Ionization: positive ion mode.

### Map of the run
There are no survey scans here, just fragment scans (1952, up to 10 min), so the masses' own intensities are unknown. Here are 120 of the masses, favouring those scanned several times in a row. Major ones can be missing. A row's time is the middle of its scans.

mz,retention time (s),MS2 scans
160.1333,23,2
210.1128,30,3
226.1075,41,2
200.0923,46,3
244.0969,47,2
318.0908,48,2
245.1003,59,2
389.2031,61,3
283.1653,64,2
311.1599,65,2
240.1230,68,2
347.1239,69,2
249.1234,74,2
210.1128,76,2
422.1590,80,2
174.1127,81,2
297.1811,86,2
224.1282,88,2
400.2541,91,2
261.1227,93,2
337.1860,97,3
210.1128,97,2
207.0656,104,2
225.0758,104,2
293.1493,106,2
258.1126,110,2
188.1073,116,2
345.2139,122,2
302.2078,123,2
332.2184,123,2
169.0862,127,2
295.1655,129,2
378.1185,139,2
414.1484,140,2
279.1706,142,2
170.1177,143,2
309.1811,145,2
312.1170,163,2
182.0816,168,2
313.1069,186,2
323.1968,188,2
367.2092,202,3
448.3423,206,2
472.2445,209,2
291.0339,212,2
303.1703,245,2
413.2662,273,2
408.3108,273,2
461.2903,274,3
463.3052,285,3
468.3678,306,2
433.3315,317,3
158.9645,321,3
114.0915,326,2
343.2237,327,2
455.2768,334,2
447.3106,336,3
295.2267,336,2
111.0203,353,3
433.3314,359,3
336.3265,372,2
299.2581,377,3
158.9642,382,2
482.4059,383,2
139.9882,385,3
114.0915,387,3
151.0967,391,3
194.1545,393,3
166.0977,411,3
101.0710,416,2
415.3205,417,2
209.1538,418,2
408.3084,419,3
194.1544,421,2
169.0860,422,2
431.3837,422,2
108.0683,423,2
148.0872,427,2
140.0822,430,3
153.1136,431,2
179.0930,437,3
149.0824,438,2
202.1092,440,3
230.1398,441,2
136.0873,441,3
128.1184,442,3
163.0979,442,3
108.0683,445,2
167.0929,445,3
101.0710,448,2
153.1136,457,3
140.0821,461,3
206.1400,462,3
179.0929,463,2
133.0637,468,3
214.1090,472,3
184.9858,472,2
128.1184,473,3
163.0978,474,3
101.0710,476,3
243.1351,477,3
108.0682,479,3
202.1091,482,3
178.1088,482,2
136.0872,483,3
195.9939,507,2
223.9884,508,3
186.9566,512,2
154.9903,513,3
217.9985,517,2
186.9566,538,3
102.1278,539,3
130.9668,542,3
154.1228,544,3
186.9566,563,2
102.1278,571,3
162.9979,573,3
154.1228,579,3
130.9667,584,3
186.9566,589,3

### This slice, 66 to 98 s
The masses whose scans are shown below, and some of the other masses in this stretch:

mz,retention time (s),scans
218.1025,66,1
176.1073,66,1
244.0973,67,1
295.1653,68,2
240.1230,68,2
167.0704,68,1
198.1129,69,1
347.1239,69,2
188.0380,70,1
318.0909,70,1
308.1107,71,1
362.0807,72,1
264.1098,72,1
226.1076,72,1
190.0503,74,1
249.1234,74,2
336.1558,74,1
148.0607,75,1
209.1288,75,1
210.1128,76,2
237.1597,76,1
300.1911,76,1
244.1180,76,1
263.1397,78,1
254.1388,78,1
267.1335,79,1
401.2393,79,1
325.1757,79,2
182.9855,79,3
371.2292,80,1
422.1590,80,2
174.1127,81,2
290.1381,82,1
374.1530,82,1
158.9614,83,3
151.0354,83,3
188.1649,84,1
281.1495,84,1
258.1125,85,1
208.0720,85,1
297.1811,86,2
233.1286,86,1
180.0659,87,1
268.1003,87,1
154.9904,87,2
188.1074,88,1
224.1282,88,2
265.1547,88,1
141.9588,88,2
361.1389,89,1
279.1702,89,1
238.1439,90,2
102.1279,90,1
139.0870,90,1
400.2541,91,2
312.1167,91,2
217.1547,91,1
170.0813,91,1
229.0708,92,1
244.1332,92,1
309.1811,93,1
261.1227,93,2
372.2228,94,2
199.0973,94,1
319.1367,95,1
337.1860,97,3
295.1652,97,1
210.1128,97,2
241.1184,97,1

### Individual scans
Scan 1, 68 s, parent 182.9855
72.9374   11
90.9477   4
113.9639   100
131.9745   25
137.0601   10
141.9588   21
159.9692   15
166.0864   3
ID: Likely inorganic or metal-containing ion.

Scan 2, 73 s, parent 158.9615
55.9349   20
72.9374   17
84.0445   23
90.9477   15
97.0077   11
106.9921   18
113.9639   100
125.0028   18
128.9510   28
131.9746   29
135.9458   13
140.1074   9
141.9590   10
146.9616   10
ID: Likely salt cluster ion.

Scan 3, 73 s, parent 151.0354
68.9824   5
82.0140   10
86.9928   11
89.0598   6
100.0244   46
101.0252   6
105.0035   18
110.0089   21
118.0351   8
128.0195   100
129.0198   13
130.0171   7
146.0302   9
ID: Reads as magnesium adduct ion (MgC5H7N2O2+).

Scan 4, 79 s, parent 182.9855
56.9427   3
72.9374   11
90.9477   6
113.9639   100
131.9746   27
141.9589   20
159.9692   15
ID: Likely inorganic or metal-containing ion.

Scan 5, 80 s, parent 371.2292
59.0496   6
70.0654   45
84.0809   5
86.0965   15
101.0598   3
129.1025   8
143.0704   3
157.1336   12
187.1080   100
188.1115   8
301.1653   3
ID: Likely formula C17H30N4O5 ([M+H]+, ion C17H31N4O5+). Class: Polypeptides.
Assigned peaks:
59.0496: C3H7O+
70.0654: C4H8N+
84.0809: C5H10N+
86.0965: C5H12N+
129.1025: C6H13N2O+
157.1336: C8H17N2O+
187.1080: C8H15N2O3+ loss of C9H16N2O2

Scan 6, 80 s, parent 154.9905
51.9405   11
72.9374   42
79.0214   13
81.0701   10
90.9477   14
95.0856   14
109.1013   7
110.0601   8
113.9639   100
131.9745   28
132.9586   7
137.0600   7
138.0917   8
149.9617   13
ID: Likely inorganic or metal-containing ion.

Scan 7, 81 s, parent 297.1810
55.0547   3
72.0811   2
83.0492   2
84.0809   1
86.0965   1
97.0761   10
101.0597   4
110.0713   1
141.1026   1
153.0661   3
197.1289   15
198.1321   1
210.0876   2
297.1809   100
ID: Tentative composition C15H25N2O4+.
Assigned peaks:
55.0547: C4H7+
72.0811: C4H10N+
83.0492: C5H7O+
84.0809: C5H10N+
86.0965: C5H12N+
97.0761: C5H9N2+
101.0597: C5H9O2+ loss of C10H16N2O2
141.1026: C7H13N2O+ loss of C8H12O3
153.0661: C7H9N2O2+ loss of C8H16O2
197.1289: C10H17N2O2+ loss of C5H8O2
297.1809: C15H25N2O4+ (precursor)

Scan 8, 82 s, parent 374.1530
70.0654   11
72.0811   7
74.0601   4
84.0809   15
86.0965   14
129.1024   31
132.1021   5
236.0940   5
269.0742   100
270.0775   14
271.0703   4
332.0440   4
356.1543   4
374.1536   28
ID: Candidate ion formulas, none certain: C19H24N3O3S+ 0.74. If right, neutral C19H23N3O3S, [M+H]+. If C19H24N3O3S+: assigned product ions: 269.0742 C15H13N2OS+, 132.1021 C6H14NO2+, 129.1024 C6H13N2O+, 86.0965 C5H12N+, 84.0809 C5H10N+, 72.0811 C4H10N+, 70.0654 C4H8N+. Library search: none.

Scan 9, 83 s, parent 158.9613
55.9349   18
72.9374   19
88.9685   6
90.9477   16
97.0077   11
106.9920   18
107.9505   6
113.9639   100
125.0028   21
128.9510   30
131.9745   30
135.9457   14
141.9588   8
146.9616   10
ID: Likely salt cluster ion.

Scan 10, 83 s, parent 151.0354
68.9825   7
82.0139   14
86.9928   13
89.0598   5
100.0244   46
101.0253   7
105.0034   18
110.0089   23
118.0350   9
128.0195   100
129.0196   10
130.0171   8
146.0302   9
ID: Reads as magnesium adduct ion (MgC5H7N2O2+).

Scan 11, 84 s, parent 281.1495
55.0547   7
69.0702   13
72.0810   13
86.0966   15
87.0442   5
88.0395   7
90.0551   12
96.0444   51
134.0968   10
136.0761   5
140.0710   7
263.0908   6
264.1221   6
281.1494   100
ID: Ion formula C14H21N2O4+; adduct and structure open. Class: Carboxylic acids and derivatives.
Assigned peaks:
55.0547: C4H7+
69.0702: C5H9+
72.0810: C4H10N+
86.0966: C5H12N+ loss of C9H9NO4
87.0442: C4H7O2+ loss of C10H14N2O2
88.0395: C3H6NO2+ loss of C11H15NO2
90.0551: C3H8NO2+ loss of C11H13NO2
96.0444: C5H6NO+ loss of C9H15NO3
134.0968: C9H12N+ loss of C5H9NO4
136.0761: C8H10NO+ loss of C6H11NO3
140.0710: C7H10NO2+ loss of C7H11NO2
281.1494: C14H21N2O4+ (precursor)

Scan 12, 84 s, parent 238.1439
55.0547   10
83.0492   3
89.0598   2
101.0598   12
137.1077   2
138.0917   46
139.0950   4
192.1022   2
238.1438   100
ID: Likely formula C13H19NO3 ([M+H]+, ion C13H20NO3+).
Assigned peaks:
55.0547: C4H7+ loss of C9H13NO3
83.0492: C5H7O+ loss of C8H13NO2
101.0598: C5H9O2+ loss of C8H11NO
138.0917: C8H12NO+ loss of C5H8O2
238.1438: C13H20NO3+ (precursor)

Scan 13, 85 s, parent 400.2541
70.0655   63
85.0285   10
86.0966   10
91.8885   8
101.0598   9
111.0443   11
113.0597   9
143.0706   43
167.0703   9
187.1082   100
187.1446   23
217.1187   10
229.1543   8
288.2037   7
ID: Fragments with one fitting formula: 143.0706 C7H11O3+, 113.0597 C6H9O2+, 111.0443 C6H7O2+, 101.0598 C5H9O2+, 86.0966 C5H12N+, 85.0285 C4H5O2+, 70.0655 C4H8N+. No formula scored well. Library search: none.

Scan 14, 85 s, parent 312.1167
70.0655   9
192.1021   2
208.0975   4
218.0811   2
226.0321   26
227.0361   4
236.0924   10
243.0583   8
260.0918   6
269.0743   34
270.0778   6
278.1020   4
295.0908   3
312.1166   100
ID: Candidate ion formulas, none certain: C17H18N3OS+ 0.91; C11H19N3NaO6+ 0.08. If right, neutral C17H17N3OS, [M+H]+. If C17H18N3OS+: assigned ions: 295.0908 C17H15N2OS+, 269.0743 C15H13N2OS+, 243.0583 C13H11N2OS+, 226.0321 C13H8NOS+, 70.0655 C4H8N+. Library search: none.

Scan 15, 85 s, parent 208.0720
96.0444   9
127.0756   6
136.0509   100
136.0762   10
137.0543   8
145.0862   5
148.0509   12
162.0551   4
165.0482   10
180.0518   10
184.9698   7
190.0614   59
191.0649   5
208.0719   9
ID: Likely formula C9H9N3O3 ([M+H]+, ion C9H10N3O3+).
Assigned peaks:
96.0444: C5H6NO+ loss of C4H4N2O2
136.0509: C6H6N3O+ loss of C3H4O2
136.0762: C8H10NO+ loss of CN2O2
148.0509: C7H6N3O+ loss of C2H4O2
190.0614: C9H8N3O2+ loss of H2O
208.0719: C9H10N3O3+ (precursor)
Ranked candidates for C9H9N3O3 [M+H]+:
triazolopropionic acid, O=C(O)CCn1nc2ccccn2c1=O, p=0.45
none of these, p=0.55

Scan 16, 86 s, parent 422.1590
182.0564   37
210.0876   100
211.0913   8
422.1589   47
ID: Tentatively O=c1n(CCCN2CCN(c3ccc(O)c(Cl)c3)CC2)nc2n1C=CC(O)C2O (C19H24ClN5O4, [M+H]+). Class: Diazinanes.
Assigned peaks:
182.0564: C7H8N3O3+
210.0876: C9H12N3O3+
422.1589: C19H25ClN5O4+ (precursor)
Ranked candidates for C19H24ClN5O4 [M+H]+:
O=c1n(CCCN2CCN(c3ccc(O)c(Cl)c3)CC2)nc2n1C=CC(O)C2O, p=0.50
none of these, p=0.50

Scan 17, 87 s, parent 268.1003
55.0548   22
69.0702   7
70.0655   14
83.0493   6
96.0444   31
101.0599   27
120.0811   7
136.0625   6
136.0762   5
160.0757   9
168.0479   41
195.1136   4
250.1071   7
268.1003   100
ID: Candidate ion formulas, none certain: C13H18NO3S+ 0.80. If right, neutral C13H17NO3S, [M+H]+. If C13H18NO3S+: fragments: 168.0479 C8H10NOS+, 160.0757 C10H10NO+, 136.0762 C8H10NO+, 120.0811 C8H10N+, 101.0599 C5H9O2+, 96.0444 C5H6NO+, 83.0493 C5H7O+, 70.0655 C4H8N+, 69.0702 C5H9+, 55.0548 C4H7+. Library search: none.

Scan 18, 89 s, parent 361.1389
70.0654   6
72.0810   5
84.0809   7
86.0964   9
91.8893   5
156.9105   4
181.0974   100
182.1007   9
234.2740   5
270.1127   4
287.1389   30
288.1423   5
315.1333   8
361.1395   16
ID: Likely formula C18H20N2O6 ([M+H]+, ion C18H21N2O6+).
Assigned peaks:
70.0654: C4H8N+
72.0810: C4H10N+
84.0809: C5H10N+
86.0964: C5H12N+
181.0974: C9H13N2O2+ loss of C9H8O4
270.1127: C16H16NO3+ loss of C2H5NO3
287.1389: C16H19N2O3+ loss of C2H2O3
315.1333: C17H19N2O4+ loss of CH2O2
361.1395: C18H21N2O6+ (precursor)

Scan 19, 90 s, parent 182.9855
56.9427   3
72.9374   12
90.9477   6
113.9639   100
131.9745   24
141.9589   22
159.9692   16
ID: Likely inorganic or metal-containing ion.

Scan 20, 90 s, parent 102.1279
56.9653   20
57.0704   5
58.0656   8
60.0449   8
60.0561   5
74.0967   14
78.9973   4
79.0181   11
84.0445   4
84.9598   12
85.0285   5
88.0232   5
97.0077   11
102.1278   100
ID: Likely formula C6H15N ([M+H]+, ion C6H16N+).

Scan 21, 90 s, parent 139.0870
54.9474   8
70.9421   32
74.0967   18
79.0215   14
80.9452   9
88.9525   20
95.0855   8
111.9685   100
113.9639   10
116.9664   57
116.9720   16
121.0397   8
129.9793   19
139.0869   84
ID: Tentative composition C7H11N2O+. A better scan would help confirm this. Much of the strong signal is not assigned to this ion.

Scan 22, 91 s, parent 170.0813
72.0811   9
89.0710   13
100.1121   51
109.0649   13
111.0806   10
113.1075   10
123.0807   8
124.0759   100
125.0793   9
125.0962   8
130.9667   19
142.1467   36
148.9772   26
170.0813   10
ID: Ion formula C8H12NO3+; adduct and structure open. Much of the strong signal is not assigned to this ion.

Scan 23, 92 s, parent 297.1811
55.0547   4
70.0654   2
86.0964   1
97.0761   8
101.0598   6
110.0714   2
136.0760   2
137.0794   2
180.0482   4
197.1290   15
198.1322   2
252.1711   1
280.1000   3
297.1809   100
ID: Tentative composition C15H25N2O4+.
Assigned peaks:
55.0547: C4H7+
70.0654: C4H8N+
86.0964: C5H12N+
97.0761: C5H9N2+
101.0598: C5H9O2+ loss of C10H16N2O2
136.0760: C8H10NO+ loss of C7H15NO3
197.1290: C10H17N2O2+ loss of C5H8O2
297.1809: C15H25N2O4+ (precursor)

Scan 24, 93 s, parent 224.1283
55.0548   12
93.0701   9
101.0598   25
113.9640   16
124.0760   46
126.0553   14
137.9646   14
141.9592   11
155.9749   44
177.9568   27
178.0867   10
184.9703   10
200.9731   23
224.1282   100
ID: Ion formula C12H18NO3+; adduct and structure open. A better scan would help confirm this.

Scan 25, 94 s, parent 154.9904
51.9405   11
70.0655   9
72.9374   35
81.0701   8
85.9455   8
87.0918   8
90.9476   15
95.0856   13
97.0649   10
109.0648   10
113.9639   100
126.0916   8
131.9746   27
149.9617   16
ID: Likely inorganic or metal-containing ion.

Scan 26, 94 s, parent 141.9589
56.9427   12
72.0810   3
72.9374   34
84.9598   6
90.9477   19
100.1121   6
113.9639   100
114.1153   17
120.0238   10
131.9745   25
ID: Likely inorganic or metal-containing ion.

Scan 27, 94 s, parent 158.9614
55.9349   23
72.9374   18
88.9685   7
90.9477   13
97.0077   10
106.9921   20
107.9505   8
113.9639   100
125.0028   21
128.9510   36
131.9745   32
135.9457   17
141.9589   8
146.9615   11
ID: Likely salt cluster ion.

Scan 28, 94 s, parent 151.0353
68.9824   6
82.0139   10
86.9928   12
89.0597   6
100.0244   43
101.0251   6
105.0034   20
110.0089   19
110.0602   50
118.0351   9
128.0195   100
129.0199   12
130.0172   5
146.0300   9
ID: Reads as magnesium adduct ion (MgC5H7N2O2+). A better scan would help confirm this.

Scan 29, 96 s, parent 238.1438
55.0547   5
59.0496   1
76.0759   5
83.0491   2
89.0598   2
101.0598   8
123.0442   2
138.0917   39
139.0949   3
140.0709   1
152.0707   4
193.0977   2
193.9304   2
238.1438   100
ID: Likely formula C13H19NO3 ([M+H]+, ion C13H20NO3+).
Assigned peaks:
55.0547: C4H7+ loss of C9H13NO3
76.0759: C3H10NO+ loss of C10H10O2
83.0491: C5H7O+ loss of C8H13NO2
101.0598: C5H9O2+ loss of C8H11NO
123.0442: C7H7O2+ loss of C6H13NO
138.0917: C8H12NO+ loss of C5H8O2
152.0707: C8H10NO2+ loss of C5H10O
238.1438: C13H20NO3+ (precursor)

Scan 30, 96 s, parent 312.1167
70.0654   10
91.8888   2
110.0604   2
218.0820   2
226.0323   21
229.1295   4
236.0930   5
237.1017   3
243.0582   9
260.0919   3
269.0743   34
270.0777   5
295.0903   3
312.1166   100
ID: Tentatively 6-piperazin-1-ylbenzo[b][1,4]benzothiazepin-2-ol, Oc1ccc2c(c1)Sc1ccccc1C(N1CCNCC1)=N2 (C17H17N3OS, [M+H]+). Class: Benzothiazepines.
Assigned peaks:
70.0654: C4H8N+
110.0604: C6H8NO+
226.0323: C13H8NOS+ loss of C4H10N2
237.1017: C15H13N2O+ loss of C2H5NS
243.0582: C13H11N2OS+ loss of C4H7N
269.0743: C15H13N2OS+ loss of C2H5N
295.0903: C17H15N2OS+ loss of NH3
312.1166: C17H18N3OS+ (precursor)
Ranked candidates for C17H17N3OS [M+H]+:
6-piperazin-1-ylbenzo[b][1,4]benzothiazepin-2-ol, Oc1ccc2c(c1)Sc1ccccc1C(N1CCNCC1)=N2, p=0.64
6-piperazin-1-ylbenzo[b][1,4]benzothiazepin-9-ol, Oc1ccc2c(c1)Sc1ccccc1N=C2N1CCNCC1, p=0.05
none of these, p=0.31

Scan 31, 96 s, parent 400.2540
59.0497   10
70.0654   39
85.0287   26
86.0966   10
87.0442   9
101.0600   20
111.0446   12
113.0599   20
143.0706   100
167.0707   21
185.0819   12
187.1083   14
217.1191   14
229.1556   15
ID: Tentative composition C17H38NO9+.
Assigned peaks:
59.0497: C3H7O+
85.0287: C4H5O2+
87.0442: C4H7O2+
101.0600: C5H9O2+
111.0446: C6H7O2+
113.0599: C6H9O2+
143.0706: C7H11O3+
167.0707: C9H11O3+
185.0819: C9H13O4+

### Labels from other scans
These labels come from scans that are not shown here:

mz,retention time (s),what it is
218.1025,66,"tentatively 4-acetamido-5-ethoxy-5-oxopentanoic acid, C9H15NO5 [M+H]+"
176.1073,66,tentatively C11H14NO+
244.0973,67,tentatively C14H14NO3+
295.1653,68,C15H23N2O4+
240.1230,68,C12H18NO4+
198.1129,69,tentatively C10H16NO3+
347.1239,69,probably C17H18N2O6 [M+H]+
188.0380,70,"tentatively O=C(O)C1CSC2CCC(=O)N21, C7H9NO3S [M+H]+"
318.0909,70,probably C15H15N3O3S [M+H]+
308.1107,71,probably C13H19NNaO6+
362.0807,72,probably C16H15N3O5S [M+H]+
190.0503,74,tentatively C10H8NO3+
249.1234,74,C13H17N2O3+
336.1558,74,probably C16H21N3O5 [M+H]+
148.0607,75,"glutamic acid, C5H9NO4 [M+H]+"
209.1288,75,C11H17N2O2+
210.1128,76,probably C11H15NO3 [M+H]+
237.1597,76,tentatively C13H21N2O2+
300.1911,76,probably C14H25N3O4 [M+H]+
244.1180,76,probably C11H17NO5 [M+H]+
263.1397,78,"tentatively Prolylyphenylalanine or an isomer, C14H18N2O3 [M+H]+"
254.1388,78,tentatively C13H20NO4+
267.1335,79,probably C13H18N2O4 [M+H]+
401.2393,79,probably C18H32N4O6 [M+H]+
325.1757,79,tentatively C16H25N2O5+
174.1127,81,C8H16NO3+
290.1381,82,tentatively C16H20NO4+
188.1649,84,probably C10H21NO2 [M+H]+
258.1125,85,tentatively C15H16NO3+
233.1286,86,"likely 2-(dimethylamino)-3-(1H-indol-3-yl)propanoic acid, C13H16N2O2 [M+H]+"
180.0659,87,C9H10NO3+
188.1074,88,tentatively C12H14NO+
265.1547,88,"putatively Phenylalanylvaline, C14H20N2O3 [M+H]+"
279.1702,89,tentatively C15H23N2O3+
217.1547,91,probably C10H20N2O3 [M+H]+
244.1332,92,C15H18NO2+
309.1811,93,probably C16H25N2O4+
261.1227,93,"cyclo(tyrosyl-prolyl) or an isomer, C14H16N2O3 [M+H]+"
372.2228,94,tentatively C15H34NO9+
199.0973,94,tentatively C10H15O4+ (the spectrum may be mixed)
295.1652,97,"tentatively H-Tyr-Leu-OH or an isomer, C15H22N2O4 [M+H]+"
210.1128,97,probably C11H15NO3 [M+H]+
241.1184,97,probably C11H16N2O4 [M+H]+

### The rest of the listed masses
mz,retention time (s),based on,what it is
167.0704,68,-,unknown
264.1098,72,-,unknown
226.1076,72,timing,probably [M+H-H2O]+ of the molecule that gives 244.1180 (C11H17NO5)
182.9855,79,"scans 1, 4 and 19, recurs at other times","probably an inorganic or metal-containing ion (perhaps background, or a peak's tail)"
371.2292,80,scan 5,probably C17H30N4O5 [M+H]+
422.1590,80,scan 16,"tentatively O=c1n(CCCN2CCN(c3ccc(O)c(Cl)c3)CC2)nc2n1C=CC(O)C2O, C19H24ClN5O4 [M+H]+"
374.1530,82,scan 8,unknown
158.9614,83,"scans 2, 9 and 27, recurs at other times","probably a salt cluster ion (perhaps background, or a peak's tail)"
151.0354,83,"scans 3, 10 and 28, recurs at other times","probably a magnesium adduct ion (perhaps background, or a peak's tail)"
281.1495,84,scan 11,C14H21N2O4+
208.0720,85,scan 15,probably C9H9N3O3 [M+H]+
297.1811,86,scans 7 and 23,tentatively C15H25N2O4+
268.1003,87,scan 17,unknown
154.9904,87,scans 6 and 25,probably an inorganic or metal-containing ion
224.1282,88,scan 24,probably C12H18NO3+
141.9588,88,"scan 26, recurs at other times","probably an inorganic or metal-containing ion (perhaps background, or a peak's tail)"
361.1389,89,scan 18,probably C18H20N2O6 [M+H]+
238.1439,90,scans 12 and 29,probably C13H19NO3 [M+H]+
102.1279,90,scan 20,probably C6H15N [M+H]+
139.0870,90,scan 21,tentatively C7H11N2O+ (the spectrum may be mixed)
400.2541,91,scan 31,tentatively C17H38NO9+
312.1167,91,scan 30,"tentatively 6-piperazin-1-ylbenzo[b][1,4]benzothiazepin-2-ol, C17H17N3OS [M+H]+"
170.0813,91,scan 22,probably C8H12NO3+ (the spectrum may be mixed)
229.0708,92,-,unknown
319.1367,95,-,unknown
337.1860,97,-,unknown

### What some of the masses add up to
- At 76 s, 2 masses probably come from one molecule, C11H17NO5: 244.1180 [M+H]+ and 226.1076 [M+H-H2O]+.